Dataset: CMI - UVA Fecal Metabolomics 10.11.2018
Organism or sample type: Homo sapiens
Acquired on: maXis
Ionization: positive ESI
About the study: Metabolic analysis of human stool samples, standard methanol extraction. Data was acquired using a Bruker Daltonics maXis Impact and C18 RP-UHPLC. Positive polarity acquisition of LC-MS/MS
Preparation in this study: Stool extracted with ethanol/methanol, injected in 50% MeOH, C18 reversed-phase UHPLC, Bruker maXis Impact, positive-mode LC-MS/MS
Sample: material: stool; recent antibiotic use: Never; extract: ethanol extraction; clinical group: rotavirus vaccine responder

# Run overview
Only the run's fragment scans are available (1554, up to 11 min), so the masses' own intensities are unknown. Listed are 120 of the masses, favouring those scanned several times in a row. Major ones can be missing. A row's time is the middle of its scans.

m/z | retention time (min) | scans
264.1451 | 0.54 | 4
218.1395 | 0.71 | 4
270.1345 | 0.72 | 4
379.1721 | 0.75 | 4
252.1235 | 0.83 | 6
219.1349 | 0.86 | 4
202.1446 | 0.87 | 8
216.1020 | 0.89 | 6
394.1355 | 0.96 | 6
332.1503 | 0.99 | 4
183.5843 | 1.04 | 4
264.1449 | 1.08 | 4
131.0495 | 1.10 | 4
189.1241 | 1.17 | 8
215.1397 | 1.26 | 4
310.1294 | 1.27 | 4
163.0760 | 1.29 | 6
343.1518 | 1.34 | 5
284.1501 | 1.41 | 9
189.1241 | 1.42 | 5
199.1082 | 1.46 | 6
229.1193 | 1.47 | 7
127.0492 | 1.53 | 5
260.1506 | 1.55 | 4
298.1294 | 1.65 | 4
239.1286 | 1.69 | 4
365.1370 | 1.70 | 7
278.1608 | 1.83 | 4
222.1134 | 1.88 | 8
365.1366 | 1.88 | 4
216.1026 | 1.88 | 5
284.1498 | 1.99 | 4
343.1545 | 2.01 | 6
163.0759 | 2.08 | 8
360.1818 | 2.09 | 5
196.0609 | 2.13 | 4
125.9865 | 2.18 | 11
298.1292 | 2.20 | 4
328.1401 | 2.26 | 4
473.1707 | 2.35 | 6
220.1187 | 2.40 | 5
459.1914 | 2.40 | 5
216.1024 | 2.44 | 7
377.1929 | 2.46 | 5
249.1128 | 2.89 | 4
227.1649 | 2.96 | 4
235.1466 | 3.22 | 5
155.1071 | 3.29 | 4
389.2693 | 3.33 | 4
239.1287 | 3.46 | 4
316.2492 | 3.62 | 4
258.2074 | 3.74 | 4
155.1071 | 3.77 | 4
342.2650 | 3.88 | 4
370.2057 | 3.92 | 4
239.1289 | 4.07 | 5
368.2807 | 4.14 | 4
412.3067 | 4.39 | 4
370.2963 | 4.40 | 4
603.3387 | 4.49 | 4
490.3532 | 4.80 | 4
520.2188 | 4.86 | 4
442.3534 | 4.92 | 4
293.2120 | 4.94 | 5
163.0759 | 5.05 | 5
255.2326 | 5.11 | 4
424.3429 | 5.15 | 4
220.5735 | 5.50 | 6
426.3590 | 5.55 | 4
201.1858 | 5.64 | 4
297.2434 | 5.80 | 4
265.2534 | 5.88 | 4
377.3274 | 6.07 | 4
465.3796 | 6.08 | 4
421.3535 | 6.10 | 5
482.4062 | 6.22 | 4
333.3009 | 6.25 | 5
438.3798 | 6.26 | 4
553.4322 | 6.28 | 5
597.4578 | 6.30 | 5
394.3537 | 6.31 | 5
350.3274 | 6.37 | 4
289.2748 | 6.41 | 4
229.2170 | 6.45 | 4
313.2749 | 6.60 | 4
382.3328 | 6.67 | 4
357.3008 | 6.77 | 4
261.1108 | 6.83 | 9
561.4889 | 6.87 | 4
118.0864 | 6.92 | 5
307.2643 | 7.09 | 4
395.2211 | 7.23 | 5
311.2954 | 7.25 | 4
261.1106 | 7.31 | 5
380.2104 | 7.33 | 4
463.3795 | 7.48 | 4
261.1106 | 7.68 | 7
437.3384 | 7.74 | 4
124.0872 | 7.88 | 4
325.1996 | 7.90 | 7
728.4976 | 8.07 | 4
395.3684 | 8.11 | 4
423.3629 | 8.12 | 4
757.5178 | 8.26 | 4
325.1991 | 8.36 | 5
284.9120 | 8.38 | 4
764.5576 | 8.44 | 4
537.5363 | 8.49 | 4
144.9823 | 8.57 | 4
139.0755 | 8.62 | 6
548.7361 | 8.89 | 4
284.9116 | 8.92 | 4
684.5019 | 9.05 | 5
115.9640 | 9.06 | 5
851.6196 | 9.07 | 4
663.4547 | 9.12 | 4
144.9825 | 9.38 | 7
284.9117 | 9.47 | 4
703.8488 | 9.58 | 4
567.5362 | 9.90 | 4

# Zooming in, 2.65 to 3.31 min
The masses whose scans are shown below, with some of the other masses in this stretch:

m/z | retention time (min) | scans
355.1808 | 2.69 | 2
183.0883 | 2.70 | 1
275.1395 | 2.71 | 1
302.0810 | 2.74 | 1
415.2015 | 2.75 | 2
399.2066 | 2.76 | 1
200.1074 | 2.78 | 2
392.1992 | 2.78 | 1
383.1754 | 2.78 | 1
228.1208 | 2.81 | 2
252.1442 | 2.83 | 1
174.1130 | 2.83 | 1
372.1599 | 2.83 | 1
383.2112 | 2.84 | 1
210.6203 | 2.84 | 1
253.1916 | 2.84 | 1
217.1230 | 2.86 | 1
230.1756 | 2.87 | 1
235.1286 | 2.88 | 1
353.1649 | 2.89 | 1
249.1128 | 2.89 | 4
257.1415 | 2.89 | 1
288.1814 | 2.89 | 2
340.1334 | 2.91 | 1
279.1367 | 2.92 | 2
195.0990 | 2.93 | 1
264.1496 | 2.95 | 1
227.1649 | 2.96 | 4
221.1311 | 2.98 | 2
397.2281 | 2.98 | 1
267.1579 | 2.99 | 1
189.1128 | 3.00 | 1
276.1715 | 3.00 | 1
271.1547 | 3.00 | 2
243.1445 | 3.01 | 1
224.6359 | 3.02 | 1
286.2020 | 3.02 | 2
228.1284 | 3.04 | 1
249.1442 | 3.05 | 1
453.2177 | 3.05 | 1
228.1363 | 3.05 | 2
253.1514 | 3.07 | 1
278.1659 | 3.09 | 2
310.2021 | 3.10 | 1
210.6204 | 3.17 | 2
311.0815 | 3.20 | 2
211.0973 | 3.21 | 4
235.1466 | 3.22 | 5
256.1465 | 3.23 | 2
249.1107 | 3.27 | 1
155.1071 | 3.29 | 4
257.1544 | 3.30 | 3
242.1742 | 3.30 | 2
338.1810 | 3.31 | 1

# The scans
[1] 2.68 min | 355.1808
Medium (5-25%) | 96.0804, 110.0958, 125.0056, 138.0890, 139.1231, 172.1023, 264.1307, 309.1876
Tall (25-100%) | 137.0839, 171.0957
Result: Fragments with one fitting formula: 139.1231 C8H15N2+, 96.0804 C6H10N+. Tentative formulas, best first: C16H27N4O3S+ 0.20.

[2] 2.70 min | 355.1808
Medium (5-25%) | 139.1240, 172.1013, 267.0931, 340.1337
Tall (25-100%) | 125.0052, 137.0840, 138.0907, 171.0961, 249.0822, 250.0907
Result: Best ion formula, uncertain: C16H27N4O3S+. Estimated probability 0.58.
Peak assignments:
  m/z 267.0931 C13H17NO3S+•
  m/z 250.0907 C13H16NO2S+
  m/z 249.0822 C13H15NO2S+•
  m/z 171.0961 C8H15N2S+
  m/z 139.1240 C8H15N2+
  m/z 137.0840 C8H11NO+•
  m/z 125.0052 C6H5OS+

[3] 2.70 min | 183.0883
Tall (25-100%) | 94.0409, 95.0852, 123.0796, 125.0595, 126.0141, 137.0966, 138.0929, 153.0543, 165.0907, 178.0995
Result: Fragments with one fitting formula: 137.0966 C9H13O+.

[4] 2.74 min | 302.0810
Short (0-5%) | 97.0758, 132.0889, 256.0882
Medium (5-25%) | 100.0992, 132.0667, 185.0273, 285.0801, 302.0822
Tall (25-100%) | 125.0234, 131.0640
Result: [M+H]+ of C11H15N3O5S, probably CNC(=C[N+](=O)[O-])NCCSCc1ccc(C(=O)O)o1. Estimated probability 0.76. Likely class: Furans.
Peak assignments:
  m/z 302.0822 C11H16N3O5S+ (precursor)
  m/z 185.0273 C8H9O3S+ (piece *CCSCc1ccc(C(=O)O)o1)
  m/z 131.0640 C5H11N2S+
  m/z 125.0234 C6H5O3+ (piece *Cc1ccc(C(=O)O)o1)
  m/z 97.0758 C5H9N2+
Structure candidates for C11H15N3O5S [M+H]+, most likely first:
  CNC(=C[N+](=O)[O-])NCCSCc1ccc(C(=O)O)o1, p=76%
  none of these, p=24%

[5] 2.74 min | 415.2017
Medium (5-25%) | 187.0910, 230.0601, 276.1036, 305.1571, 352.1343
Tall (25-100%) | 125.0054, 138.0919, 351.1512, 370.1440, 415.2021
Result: Neutral losses: C2H7N to 370.1440. Fragments with one fitting formula: 138.0919 C8H12NO+. Tentative formulas, best first: C18H31N4O5S+ 0.21.

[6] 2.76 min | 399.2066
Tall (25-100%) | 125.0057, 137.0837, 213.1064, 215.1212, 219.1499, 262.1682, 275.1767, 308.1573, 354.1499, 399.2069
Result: Tentative formulas, best first: C18H31N4O4S+ 0.12.

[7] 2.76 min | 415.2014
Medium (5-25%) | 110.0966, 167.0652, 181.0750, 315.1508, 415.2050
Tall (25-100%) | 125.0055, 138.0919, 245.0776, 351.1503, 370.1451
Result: Fragments with one fitting formula: 138.0919 C8H12NO+, 110.0966 C7H12N+.

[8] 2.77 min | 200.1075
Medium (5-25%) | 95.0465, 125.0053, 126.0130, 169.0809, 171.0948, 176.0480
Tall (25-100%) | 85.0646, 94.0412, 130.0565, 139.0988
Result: Tentative formulas, best first: C13H14NO+ 0.41.

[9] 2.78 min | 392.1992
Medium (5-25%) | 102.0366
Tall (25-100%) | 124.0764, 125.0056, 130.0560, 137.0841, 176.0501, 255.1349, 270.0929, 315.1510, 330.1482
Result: Fragments with one fitting formula: 124.0764 C7H10NO+.

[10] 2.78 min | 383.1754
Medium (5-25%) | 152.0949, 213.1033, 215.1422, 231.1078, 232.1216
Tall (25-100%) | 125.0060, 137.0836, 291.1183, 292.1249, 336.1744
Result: Not annotated.

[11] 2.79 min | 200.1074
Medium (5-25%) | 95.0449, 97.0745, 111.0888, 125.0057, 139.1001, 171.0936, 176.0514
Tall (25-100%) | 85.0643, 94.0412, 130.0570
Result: Tentative formulas, best first: C13H14NO+ 0.81. The first would be C13H13NO as [M+H]+.

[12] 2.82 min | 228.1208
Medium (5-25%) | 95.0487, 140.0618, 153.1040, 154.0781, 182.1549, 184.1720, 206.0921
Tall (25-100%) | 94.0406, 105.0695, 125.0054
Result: Fragments with one fitting formula: 105.0695 C8H9+.

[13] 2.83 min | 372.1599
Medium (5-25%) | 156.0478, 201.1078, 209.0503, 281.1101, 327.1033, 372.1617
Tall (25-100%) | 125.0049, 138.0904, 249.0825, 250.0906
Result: No annotation.

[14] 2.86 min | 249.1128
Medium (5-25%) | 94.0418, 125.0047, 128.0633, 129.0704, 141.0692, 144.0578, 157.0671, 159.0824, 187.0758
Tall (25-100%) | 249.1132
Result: Composition C14H17O4+; not identified further. A better scan would help confirm this.

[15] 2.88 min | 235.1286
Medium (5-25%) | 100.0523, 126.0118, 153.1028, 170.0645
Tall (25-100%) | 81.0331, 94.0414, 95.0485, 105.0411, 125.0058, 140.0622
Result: No confident match or formula.

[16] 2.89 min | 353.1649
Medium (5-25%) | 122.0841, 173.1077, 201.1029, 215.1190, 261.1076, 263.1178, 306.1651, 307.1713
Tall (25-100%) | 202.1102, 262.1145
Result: Fragments with one fitting formula: 173.1077 C11H13N2+. Tentative formulas, best first: C16H25N4O3S+ 0.16.

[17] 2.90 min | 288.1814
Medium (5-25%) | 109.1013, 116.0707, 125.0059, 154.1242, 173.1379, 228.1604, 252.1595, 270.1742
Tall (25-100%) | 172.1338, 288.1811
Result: Composition C14H26NO5+; not identified further. Estimated probability 0.99.
Peak assignments:
  m/z 288.1811 C14H26NO5+ (precursor)
  m/z 252.1595 C14H22NO3+ (2 H2O lost)
  m/z 228.1604 C12H22NO3+ (C2H4O2 lost)
  m/z 172.1338 C9H18NO2+
  m/z 116.0707 C5H10NO2+
  m/z 109.1013 C8H13+

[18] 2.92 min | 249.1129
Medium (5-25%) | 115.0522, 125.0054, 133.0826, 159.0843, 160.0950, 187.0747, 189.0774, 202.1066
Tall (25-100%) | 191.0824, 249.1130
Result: Best ion formula, uncertain: C14H17O4+. Much of the strong signal is not assigned to this ion.

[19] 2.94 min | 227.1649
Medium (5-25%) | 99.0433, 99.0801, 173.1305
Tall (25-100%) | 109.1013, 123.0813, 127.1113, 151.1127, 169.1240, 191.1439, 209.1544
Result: C13H23O3+; most likely C13H22O3 as [M+H]+. No structure assigned. Estimated probability 0.89.
Peak assignments:
  m/z 209.1544 C13H21O2+ (H2O lost)
  m/z 191.1439 C13H19O+ (2 H2O lost)
  m/z 151.1127 C10H15O+ (C3H8O2 lost)
  m/z 127.1113 C8H15O+
  m/z 123.0813 C8H11O+
  m/z 109.1013 C8H13+
  m/z 99.0801 C6H11O+
Structure candidates for C13H22O3 [M+H]+, most likely first:
  6,6-dimethyl-2,5,10-undecanetrione, CC(=O)CCCC(C)(C)C(=O)CCC(C)=O, p=19%
  none of these, p=81%

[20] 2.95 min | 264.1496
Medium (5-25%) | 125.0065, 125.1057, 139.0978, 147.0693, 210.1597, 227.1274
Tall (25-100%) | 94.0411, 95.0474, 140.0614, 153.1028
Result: Unassigned.

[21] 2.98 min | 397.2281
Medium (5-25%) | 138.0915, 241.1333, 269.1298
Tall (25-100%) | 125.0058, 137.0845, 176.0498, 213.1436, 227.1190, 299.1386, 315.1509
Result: Fragments with one fitting formula: 138.0915 C8H12NO+.

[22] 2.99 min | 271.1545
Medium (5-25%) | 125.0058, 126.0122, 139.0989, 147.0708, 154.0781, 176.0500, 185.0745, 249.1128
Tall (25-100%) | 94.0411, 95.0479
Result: Tentative formulas, best first: C14H23O5+ 0.11.

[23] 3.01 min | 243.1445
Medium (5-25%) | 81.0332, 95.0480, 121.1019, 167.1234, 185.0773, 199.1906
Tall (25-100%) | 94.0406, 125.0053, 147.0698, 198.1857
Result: Unassigned.

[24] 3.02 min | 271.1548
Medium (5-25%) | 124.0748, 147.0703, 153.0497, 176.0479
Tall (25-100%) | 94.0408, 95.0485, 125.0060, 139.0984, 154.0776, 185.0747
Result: Best ion formula, uncertain: C14H23O5+. This ion alone may not settle the call. Much of the strong signal is not assigned to this ion.

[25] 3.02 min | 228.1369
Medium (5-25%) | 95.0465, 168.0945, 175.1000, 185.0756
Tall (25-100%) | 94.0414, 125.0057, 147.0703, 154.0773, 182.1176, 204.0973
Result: Unknown.

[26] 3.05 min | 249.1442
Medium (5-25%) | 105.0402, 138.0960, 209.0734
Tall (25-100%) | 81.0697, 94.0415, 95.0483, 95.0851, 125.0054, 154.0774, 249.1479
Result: Fragments with one fitting formula: 95.0851 C7H11+, 81.0697 C6H9+.

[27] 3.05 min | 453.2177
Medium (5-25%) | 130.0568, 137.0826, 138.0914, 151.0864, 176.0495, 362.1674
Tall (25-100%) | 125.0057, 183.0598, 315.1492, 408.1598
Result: Neutral losses: C2H7N to 408.1598. Fragments with one fitting formula: 137.0826 C6H9N4+. Tentative formulas, best first: C21H33N4O5S+ 0.15.

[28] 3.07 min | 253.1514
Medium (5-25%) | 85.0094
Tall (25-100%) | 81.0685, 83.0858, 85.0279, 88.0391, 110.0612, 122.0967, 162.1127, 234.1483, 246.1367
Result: Fragments with one fitting formula: 162.1127 C7H16NO3+, 88.0391 C3H6NO2+, 85.0279 C4H5O2+, 83.0858 C6H11+.

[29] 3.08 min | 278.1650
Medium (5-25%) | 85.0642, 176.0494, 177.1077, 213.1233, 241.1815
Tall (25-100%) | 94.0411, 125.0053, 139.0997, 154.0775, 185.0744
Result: Unknown.

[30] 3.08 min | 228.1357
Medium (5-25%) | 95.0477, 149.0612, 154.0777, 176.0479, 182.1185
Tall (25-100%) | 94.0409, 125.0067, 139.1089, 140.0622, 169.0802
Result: No confident match or formula.

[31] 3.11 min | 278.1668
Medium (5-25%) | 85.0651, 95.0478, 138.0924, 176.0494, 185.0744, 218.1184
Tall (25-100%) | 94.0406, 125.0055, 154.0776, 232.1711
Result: Unknown.

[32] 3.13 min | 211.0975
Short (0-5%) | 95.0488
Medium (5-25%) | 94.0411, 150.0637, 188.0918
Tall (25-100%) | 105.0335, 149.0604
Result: [M+H]+ of C11H14O4, probably 2-(2-Hydroxyethoxy)ethyl benzoate, O=C(OCCOCCO)c1ccccc1. Estimated probability 0.75. Likely class: Benzene and substituted derivatives.
Peak assignments:
  m/z 149.0604 C9H9O2+ (piece *CCOC(=O)c1ccccc1)
  m/z 105.0335 C7H5O+ benzoyl
  m/z 95.0488 C6H7O+
Structure candidates for C11H14O4 [M+H]+, most likely first:
  2-(2-Hydroxyethoxy)ethyl benzoate, O=C(OCCOCCO)c1ccccc1, p=75%
  none of these, p=25%

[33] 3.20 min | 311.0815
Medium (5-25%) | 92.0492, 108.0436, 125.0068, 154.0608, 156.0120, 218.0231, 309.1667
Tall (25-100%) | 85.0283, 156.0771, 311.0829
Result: Tentatively Sulfadimethoxine, COc1cc(NS(=O)(=O)c2ccc(N)cc2)nc(OC)n1 (C12H14N4O4S, [M+H]+). Estimated probability 0.56.
Peak assignments:
  m/z 311.0829 C12H15N4O4S+ (precursor)
  m/z 218.0231 C6H8N3O4S+ (C6H7N lost)
  m/z 156.0771 C6H10N3O2+
  m/z 156.0120 C6H6NO2S+
  m/z 154.0608 C6H8N3O2+
  m/z 125.0068 C6H5OS+
  m/z 108.0436 C4H4N4+•
  m/z 92.0492 C6H6N+
  m/z 85.0283 C4H5O2+
Structure candidates for C12H14N4O4S [M+H]+, most likely first:
  Sulfadimethoxine, COc1cc(NS(=O)(=O)c2ccc(N)cc2)nc(OC)n1, p=56%
  sulphamoprine, COc1cc(OC)nc(NS(=O)(=O)c2ccc(N)cc2)n1, p=15%
  Sulfadoxine, COc1ncnc(NS(=O)(=O)c2ccc(N)cc2)c1OC, p=10%
  none of these, p=19%

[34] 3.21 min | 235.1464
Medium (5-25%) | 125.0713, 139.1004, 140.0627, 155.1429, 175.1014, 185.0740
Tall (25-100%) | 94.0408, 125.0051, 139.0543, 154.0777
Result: Fragments with one fitting formula: 125.0713 C6H9N2O+.

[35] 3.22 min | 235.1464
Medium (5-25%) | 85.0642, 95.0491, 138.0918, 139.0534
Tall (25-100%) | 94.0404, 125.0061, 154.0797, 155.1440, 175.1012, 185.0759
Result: Fragments with one fitting formula: 155.1440 C10H19O+, 138.0918 C8H12NO+.

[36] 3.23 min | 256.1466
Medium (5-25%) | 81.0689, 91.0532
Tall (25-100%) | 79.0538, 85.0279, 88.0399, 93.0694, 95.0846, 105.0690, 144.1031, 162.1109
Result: Fragments with one fitting formula: 93.0694 C7H9+, 79.0538 C6H7+.

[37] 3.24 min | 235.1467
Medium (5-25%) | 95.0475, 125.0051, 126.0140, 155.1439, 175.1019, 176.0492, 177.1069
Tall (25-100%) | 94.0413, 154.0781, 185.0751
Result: Fragments with one fitting formula: 155.1439 C10H19O+.

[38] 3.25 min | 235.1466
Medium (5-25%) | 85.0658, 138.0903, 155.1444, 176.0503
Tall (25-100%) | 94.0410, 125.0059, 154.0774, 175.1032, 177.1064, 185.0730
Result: No annotation.

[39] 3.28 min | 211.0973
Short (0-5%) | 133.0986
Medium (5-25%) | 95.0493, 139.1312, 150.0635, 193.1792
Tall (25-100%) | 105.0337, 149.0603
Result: [M+H]+ of C11H14O4, probably 2-(2-Hydroxyethoxy)ethyl benzoate, O=C(OCCOCCO)c1ccccc1. A better scan would help confirm this. Estimated probability 0.77.
Peak assignments:
  m/z 149.0603 C9H9O2+ (piece *CCOC(=O)c1ccccc1)
  m/z 105.0337 C7H5O+ benzoyl
  m/z 95.0493 C6H7O+
Structure candidates for C11H14O4 [M+H]+, most likely first:
  2-(2-Hydroxyethoxy)ethyl benzoate, O=C(OCCOCCO)c1ccccc1, p=77%
  none of these, p=23%

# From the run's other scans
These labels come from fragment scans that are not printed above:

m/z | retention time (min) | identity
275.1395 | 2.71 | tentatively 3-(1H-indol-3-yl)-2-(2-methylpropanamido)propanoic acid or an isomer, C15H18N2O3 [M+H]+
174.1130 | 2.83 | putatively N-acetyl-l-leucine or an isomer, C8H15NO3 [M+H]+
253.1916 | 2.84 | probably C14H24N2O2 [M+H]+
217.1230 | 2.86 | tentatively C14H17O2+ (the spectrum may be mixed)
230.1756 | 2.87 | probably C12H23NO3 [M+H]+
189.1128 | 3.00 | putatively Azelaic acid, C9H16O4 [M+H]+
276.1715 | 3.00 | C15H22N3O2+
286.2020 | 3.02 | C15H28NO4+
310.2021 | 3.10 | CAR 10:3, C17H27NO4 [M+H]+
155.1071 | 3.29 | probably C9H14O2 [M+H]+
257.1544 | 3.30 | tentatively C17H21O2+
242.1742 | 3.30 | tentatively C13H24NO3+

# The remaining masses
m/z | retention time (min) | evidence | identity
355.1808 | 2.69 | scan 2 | tentatively C16H27N4O3S+
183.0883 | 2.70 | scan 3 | unknown
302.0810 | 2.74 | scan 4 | likely CNC(=C[N+](=O)[O-])NCCSCc1ccc(C(=O)O)o1, C11H15N3O5S [M+H]+
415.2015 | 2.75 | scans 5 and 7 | unknown
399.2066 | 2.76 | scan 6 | unknown
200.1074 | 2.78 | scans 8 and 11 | unknown
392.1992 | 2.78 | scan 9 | unknown
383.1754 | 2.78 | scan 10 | unknown
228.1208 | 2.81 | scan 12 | unknown
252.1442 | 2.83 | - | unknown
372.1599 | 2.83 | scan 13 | unknown
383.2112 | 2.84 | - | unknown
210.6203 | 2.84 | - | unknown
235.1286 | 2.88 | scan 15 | unknown
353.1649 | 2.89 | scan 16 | unknown
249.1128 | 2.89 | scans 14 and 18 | probably C14H17O4+
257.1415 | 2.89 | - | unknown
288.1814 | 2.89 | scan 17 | C14H26NO5+
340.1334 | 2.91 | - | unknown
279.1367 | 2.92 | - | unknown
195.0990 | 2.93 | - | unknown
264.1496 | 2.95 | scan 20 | unknown
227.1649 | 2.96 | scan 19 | probably C13H22O3 [M+H]+
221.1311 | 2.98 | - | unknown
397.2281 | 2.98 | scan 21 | unknown
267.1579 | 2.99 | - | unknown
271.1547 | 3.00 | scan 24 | tentatively C14H23O5+ (the spectrum may be mixed)
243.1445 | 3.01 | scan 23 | unknown
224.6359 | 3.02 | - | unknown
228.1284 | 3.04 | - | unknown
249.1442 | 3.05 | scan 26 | unknown
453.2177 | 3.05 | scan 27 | unknown
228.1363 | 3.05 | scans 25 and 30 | unknown
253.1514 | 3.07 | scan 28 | unknown
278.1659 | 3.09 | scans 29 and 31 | unknown
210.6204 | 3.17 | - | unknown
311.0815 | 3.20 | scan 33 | tentatively Sulfadimethoxine, C12H14N4O4S [M+H]+, often an added standard
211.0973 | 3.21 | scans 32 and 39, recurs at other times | likely 2-(2-Hydroxyethoxy)ethyl benzoate, C11H14O4 [M+H]+, usually a lab contaminant (perhaps background, or a peak's tail)
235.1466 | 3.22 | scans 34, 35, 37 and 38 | unknown
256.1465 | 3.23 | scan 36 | unknown
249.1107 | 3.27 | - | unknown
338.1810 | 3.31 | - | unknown